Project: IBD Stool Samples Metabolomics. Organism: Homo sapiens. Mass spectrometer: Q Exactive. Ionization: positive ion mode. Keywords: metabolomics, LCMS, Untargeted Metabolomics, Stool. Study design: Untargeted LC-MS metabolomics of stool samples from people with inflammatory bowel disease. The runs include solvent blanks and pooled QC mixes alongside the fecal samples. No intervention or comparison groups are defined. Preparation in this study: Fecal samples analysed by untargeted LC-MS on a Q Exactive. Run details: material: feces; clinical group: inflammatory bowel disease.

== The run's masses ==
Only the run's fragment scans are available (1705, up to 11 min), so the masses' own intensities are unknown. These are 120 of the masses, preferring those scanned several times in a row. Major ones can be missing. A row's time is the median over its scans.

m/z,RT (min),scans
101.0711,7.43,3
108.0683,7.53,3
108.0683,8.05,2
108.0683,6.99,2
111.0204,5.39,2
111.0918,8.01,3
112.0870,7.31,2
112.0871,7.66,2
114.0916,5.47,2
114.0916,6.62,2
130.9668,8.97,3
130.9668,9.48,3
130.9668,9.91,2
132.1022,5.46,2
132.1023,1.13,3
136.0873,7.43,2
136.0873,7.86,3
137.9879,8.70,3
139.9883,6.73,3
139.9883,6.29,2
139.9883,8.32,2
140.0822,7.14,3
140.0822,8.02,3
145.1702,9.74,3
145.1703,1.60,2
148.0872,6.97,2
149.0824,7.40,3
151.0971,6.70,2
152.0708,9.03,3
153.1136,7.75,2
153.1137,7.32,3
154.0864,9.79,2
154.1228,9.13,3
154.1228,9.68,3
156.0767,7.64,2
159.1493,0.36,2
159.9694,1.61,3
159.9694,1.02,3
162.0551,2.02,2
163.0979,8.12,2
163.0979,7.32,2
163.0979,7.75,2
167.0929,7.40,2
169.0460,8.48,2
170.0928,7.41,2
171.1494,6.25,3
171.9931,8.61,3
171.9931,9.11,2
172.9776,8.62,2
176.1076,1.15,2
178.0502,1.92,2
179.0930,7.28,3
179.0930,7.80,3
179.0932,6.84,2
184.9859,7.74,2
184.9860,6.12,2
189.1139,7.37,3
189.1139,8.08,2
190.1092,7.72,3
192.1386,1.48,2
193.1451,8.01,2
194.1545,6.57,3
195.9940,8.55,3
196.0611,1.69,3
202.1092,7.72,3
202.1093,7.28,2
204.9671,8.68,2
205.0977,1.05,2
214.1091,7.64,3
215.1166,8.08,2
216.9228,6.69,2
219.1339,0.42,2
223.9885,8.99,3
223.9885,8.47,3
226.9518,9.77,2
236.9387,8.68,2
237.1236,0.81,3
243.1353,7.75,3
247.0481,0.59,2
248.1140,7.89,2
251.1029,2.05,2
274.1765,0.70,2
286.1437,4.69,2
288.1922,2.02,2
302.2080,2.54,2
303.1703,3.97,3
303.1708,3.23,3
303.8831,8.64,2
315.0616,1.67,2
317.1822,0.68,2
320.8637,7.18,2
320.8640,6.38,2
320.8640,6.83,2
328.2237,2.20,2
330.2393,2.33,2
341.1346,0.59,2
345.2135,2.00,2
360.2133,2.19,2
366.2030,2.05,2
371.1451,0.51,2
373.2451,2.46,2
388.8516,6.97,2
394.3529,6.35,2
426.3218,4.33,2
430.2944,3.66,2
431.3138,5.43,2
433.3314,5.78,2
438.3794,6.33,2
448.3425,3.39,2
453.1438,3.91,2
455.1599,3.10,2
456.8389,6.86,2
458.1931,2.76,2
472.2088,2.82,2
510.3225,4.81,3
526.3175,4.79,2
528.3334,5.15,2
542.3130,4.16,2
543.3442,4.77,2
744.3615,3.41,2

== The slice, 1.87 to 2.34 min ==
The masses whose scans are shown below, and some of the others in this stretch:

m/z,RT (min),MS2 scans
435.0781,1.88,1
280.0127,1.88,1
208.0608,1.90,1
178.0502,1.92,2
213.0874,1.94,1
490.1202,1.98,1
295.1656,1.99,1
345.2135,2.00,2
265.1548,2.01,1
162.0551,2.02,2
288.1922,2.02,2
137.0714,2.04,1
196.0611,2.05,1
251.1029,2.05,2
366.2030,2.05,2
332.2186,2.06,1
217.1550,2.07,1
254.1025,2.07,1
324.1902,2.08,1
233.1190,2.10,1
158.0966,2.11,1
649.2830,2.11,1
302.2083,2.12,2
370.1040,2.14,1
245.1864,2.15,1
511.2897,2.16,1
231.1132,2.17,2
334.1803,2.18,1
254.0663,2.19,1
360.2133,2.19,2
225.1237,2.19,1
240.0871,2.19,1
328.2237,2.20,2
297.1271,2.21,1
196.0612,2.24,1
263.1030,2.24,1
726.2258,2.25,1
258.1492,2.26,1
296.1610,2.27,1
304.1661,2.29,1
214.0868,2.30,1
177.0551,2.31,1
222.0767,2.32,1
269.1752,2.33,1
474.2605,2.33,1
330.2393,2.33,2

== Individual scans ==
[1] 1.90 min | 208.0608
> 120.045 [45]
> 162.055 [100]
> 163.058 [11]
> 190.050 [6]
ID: Assigned product ions: 190.050 C10H8NO3+, 162.055 C9H8NO2+, 120.045 C7H6NO+. C10H10NO4+; most likely C10H9NO4 as [M+H]+. No structure assigned.

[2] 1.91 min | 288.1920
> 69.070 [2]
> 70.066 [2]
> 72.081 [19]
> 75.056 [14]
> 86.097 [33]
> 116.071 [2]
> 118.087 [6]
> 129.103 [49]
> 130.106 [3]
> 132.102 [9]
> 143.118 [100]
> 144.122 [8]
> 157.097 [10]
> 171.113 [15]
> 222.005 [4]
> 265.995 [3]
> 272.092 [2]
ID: C13H26N3O4+; most likely C13H25N3O4 as [M+H]+. No structure assigned.
Candidates for C13H25N3O4 [M+H]+, with the chance of each:
- Gly-Ile-Val, CCC(C)C(NC(=O)CN)C(=O)NC(C(=O)O)C(C)C (23%)
- Gly-Leu-Val, CC(C)CC(NC(=O)CN)C(=O)NC(C(=O)O)C(C)C (7%)
- not listed (70%)

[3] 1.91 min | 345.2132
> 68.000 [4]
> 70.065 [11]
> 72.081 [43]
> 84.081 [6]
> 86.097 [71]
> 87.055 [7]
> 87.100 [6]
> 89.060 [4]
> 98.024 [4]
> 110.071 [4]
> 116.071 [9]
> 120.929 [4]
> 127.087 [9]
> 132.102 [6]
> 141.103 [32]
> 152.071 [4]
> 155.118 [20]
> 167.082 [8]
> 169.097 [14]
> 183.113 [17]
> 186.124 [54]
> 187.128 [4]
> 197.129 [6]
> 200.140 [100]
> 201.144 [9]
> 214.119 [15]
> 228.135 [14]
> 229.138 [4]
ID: C15H29N4O5+; most likely C15H28N4O5 as [M+H]+. No structure assigned.

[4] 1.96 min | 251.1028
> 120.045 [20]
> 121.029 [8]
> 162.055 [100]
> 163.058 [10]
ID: The ion is C12H15N2O4+.

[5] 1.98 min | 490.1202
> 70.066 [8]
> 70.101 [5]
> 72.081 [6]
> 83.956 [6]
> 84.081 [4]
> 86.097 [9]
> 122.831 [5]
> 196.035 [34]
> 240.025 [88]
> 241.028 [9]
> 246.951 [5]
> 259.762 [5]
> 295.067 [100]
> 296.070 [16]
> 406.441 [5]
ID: Fragments with one fitting formula: 86.097 C5H12N+, 72.081 C4H10N+, 70.066 C4H8N+.

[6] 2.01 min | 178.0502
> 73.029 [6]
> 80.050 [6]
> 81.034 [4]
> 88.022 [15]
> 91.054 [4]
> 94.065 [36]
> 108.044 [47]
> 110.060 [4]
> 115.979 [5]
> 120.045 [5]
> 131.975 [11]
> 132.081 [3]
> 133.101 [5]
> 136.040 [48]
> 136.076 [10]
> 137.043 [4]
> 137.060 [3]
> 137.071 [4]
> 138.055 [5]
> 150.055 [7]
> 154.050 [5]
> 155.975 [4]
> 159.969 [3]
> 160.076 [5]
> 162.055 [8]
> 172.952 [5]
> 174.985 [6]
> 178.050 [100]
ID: Fragments: 150.055 C8H8NO2+, 136.040 C7H6NO2+, 108.044 C6H6NO+, 94.065 C6H8N+. The ion is C9H8NO3+.

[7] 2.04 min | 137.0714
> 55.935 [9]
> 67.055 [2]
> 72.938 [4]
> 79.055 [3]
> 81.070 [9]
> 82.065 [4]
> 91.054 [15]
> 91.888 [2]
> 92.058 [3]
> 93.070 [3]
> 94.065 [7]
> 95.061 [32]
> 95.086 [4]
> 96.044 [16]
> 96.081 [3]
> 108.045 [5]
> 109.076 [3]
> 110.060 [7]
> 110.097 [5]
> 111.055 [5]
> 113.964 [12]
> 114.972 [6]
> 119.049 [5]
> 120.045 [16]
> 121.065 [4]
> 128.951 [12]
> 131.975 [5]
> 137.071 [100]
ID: Fragment formulas: 120.045 C7H6NO+, 110.060 C6H8NO+, 96.044 C5H6NO+, 95.061 C5H7N2+, 94.065 C6H8N+, 81.070 C6H9+. The ion is C7H9N2O+.

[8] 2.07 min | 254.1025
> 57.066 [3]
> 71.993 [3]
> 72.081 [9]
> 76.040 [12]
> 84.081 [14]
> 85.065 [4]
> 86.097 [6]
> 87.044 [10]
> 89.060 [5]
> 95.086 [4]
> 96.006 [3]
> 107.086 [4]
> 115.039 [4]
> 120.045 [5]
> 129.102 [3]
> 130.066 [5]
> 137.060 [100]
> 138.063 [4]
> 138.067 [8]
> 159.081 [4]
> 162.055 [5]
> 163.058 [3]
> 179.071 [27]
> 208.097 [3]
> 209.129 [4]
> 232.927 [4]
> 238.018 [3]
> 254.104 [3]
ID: Assigned product ions: 179.071 C10H11O3+, 137.060 C8H9O2+, 87.044 C4H7O2+, 84.081 C5H10N+, 76.040 C2H6NO2+, 72.081 C4H10N+. C12H16NO5+; most likely C12H15NO5 as [M+H]+. No structure assigned. Likely class: Carboxylic acids and derivatives.
Candidates for C12H15NO5 [M+H]+, with the chance of each:
- 2-[3-(4-hydroxy-3-methoxyphenyl)propanoylamino]acetic acid, COc1cc(CCC(=O)NCC(=O)O)ccc1O (in silico) (15%)
- not listed (85%)

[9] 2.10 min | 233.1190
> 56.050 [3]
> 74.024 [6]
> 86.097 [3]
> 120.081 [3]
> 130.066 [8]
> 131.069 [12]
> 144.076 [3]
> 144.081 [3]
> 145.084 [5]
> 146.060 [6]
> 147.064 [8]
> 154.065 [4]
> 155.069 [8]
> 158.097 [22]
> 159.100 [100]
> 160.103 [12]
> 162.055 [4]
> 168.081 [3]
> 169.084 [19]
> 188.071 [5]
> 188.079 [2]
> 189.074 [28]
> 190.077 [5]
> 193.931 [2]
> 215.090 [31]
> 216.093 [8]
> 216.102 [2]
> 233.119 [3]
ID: Fragments with one fitting formula: 158.097 C11H12N+.

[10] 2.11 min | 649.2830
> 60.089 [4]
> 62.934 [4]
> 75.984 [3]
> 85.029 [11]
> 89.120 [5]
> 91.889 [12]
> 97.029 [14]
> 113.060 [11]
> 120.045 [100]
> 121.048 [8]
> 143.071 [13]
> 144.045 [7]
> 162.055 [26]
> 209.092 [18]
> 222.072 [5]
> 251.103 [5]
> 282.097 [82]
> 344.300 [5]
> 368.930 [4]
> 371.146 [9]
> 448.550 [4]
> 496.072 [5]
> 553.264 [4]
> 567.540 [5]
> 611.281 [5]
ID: Fragments with one fitting formula: 143.071 C7H11O3+, 113.060 C6H9O2+, 97.029 C5H5O2+, 85.029 C4H5O2+.

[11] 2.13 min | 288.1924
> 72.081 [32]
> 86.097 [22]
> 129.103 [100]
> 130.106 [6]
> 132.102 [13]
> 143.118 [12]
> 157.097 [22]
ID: Assigned product ions: 129.103 C6H13N2O+, 72.081 C4H10N+. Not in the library, but it fragments like ValylIsoleucine (CCC(C)C(NC(=O)C(N)C(C)C)C(=O)O) offset by +57.0215 = +C2H3NO. Formula C13H25N3O4, [M+H]+. The link is tentative.

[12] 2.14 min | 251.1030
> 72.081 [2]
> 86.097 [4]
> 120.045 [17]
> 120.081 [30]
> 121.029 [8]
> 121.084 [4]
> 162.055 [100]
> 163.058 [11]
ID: Fragment formulas: 162.055 C9H8NO2+, 120.081 C8H10N+. C12H15N2O4+; most likely C12H14N2O4 as [M+H]+. No structure assigned.
Candidates for C12H14N2O4 [M+H]+, with the chance of each:
- 3-[(4-acetamidobenzoyl)amino]propanoic acid, CC(=O)Nc1ccc(C(=O)NCCC(=O)O)cc1 (14%)
- methyl 2-[(4-acetamidophenyl)formamido]acetate, COC(=O)CNC(=O)c1ccc(NC(C)=O)cc1 (9%)
- not listed (77%)

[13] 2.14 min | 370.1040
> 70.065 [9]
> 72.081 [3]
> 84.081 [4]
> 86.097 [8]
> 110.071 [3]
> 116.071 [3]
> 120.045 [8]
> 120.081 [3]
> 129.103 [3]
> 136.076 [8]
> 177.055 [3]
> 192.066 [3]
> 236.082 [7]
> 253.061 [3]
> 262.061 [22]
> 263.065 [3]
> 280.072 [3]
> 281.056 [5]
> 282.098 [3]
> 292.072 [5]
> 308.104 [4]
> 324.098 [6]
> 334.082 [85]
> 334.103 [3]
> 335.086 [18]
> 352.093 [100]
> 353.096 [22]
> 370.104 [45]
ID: Peaks explained: 352.093 C18H14N3O5+, 334.082 C18H12N3O4+, 262.061 C15H8N3O2+, 136.076 C8H10NO+, 120.045 C7H6NO+, 70.065 C4H8N+. C18H16N3O6+; most likely C18H15N3O6 as [M+H]+. No structure assigned.

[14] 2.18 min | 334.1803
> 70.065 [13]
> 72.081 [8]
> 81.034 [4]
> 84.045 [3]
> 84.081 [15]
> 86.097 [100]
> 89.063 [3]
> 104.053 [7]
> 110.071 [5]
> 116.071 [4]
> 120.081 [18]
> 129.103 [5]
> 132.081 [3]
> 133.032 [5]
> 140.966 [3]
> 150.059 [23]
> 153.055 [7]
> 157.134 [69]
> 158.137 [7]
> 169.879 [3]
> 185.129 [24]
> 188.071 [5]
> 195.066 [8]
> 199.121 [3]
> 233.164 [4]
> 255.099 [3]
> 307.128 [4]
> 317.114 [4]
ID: Assigned ions: 157.134 C8H17N2O+, 86.097 C5H12N+. C14H28N3O4S+; most likely C14H27N3O4S as [M+H]+. No structure assigned.

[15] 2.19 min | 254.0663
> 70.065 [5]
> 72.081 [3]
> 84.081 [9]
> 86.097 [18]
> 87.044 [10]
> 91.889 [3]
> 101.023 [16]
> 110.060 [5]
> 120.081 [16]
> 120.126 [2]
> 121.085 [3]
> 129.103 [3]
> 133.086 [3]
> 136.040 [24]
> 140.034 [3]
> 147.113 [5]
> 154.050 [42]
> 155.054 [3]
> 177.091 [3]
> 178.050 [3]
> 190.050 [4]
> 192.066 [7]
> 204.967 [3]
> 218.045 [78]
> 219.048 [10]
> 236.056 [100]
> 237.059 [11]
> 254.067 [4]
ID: C11H12NO6+; most likely C11H11NO6 as [M+H]+. No structure assigned.
Candidates for C11H11NO6 [M+H]+, with the chance of each:
- 5-(3-carboxypropanoylamino)-2-hydroxybenzoic acid, O=C(O)CCC(=O)Nc1ccc(O)c(C(=O)O)c1 (49%)
- 4-(3-carboxypropanoylamino)-2-hydroxybenzoic acid, O=C(O)CCC(=O)Nc1ccc(C(=O)O)c(O)c1 (12%)
- not listed (39%)

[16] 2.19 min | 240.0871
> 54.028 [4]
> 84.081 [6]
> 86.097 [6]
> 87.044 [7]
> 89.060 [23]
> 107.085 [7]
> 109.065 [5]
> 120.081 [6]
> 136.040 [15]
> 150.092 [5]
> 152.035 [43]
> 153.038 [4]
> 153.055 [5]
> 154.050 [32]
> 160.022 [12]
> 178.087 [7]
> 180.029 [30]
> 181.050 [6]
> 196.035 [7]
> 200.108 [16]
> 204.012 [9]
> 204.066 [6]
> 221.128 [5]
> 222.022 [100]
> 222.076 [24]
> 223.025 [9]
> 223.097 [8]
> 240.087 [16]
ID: Mass differences fit H2O to 222.076. Tentative composition C11H14NO5+.

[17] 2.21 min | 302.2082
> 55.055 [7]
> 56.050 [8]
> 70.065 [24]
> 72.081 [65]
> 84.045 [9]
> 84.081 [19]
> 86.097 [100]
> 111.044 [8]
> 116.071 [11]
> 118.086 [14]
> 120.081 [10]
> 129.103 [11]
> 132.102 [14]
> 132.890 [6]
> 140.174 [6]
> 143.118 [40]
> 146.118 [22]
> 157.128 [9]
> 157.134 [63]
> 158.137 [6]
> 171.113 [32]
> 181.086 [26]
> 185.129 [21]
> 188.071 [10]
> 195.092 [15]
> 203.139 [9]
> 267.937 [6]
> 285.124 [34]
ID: Assigned product ions: 157.134 C8H17N2O+, 143.118 C7H15N2O+, 86.097 C5H12N+, 72.081 C4H10N+. C14H28N3O4+; most likely C14H27N3O4 as [M+H]+. No structure assigned.
Candidates for C14H27N3O4 [M+H]+, with the chance of each:
- Ala-Ile-Val, CCC(C)C(NC(=O)C(C)N)C(=O)NC(C(=O)O)C(C)C (8%)
- Ala-Val-Ile, CCC(C)C(NC(=O)C(NC(=O)C(C)N)C(C)C)C(=O)O (7%)
- not listed (85%)

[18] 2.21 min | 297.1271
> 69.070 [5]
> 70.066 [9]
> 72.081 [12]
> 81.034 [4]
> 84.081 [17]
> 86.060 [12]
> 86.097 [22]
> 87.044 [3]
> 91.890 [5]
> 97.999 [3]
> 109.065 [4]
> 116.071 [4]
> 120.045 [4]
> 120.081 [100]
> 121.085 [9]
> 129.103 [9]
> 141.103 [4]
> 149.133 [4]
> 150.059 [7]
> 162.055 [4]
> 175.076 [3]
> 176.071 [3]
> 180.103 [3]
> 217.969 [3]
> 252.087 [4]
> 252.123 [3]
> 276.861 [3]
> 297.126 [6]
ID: Assigned ions: 120.081 C8H10N+, 86.097 C5H12N+, 84.081 C5H10N+. Likely H-Phe-Met-OH, CSCCC(NC(=O)C(N)Cc1ccccc1)C(=O)O or a close isomer (C14H20N2O3S, [M+H]+). Likely class: Carboxylic acids and derivatives.

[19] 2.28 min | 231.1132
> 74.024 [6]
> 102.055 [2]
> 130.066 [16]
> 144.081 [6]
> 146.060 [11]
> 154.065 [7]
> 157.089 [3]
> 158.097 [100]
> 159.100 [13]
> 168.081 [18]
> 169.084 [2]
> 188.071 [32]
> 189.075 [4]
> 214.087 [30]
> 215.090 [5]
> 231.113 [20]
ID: Tetrahydroharman-3-carboxylic acid, C13H14N2O2, [M+H]+, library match (level 2). SMILES CC1NC(C(=O)O)Cc2c1[nH]c1ccccc21 Regioisomers cannot be ruled out by MS2.

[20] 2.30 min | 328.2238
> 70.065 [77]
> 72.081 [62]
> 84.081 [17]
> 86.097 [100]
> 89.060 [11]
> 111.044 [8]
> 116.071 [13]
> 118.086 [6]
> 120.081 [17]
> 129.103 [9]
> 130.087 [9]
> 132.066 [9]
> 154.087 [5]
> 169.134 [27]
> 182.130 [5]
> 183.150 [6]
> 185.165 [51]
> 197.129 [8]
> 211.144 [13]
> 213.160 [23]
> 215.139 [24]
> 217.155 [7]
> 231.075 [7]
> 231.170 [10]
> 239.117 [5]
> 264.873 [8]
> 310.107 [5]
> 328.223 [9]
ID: C16H30N3O4+; most likely C16H29N3O4 as [M+H]+. No structure assigned. Likely class: Carboxylic acids and derivatives.
Candidates for C16H29N3O4 [M+H]+, with the chance of each:
- Ile-Val-Pro, CCC(C)C(N)C(=O)NC(C(=O)N1CCCC1C(=O)O)C(C)C (8%)
- Leu-Val-Pro, CC(C)CC(N)C(=O)NC(C(=O)N1CCCC1C(=O)O)C(C)C (5%)
- not listed (87%)

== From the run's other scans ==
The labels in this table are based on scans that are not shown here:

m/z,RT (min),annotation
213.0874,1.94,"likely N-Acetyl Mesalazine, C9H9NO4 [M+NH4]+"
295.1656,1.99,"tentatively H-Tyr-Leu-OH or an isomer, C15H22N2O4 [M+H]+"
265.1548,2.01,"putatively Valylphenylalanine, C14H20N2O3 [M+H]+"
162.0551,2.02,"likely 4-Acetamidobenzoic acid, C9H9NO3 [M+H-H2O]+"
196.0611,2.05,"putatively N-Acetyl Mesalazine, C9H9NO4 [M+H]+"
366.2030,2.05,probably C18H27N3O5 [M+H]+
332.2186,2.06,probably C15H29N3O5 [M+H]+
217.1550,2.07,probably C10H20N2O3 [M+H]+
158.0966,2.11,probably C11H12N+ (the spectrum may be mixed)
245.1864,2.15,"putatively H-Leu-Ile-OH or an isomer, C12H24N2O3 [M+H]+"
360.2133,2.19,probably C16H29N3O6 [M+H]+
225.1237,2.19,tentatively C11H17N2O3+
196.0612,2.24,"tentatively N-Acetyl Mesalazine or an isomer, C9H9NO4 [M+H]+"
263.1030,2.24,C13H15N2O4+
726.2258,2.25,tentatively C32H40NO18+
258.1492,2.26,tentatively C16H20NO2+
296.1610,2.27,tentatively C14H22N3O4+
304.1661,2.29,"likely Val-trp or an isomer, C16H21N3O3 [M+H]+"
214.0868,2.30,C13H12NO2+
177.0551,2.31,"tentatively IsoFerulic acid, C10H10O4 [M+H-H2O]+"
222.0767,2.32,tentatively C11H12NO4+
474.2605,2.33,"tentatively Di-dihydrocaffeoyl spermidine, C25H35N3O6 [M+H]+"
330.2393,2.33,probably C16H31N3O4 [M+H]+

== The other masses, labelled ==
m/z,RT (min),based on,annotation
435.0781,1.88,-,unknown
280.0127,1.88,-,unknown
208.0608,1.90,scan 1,probably C10H9NO4 [M+H]+
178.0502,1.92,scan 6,C9H8NO3+
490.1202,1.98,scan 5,unknown
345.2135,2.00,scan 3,probably C15H28N4O5 [M+H]+
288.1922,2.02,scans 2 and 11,probably C13H25N3O4 [M+H]+
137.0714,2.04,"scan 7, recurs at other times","C7H9N2O+ (perhaps background, or a peak's tail)"
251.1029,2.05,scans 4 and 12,probably C12H14N2O4 [M+H]+
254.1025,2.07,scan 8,probably C12H15NO5 [M+H]+
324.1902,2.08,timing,probably [M+Na]+ of the molecule that gives 302.2083 (C14H27N3O4)
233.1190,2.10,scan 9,unknown
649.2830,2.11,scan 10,unknown
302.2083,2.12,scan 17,probably C14H27N3O4 [M+H]+
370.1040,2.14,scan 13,probably C18H15N3O6 [M+H]+
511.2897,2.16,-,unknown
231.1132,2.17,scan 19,"putatively Tetrahydroharman-3-carboxylic acid, C13H14N2O2 [M+H]+"
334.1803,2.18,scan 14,probably C14H27N3O4S [M+H]+
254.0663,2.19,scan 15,probably C11H11NO6 [M+H]+
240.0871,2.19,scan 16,tentatively C11H14NO5+
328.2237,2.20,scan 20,probably C16H29N3O4 [M+H]+
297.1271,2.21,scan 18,"likely H-Phe-Met-OH or an isomer, C14H20N2O3S [M+H]+"
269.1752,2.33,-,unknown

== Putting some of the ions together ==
- At 2.12 min, 2 masses probably come from one molecule, C14H27N3O4: 302.2083 [M+H]+ and 324.1902 [M+Na]+.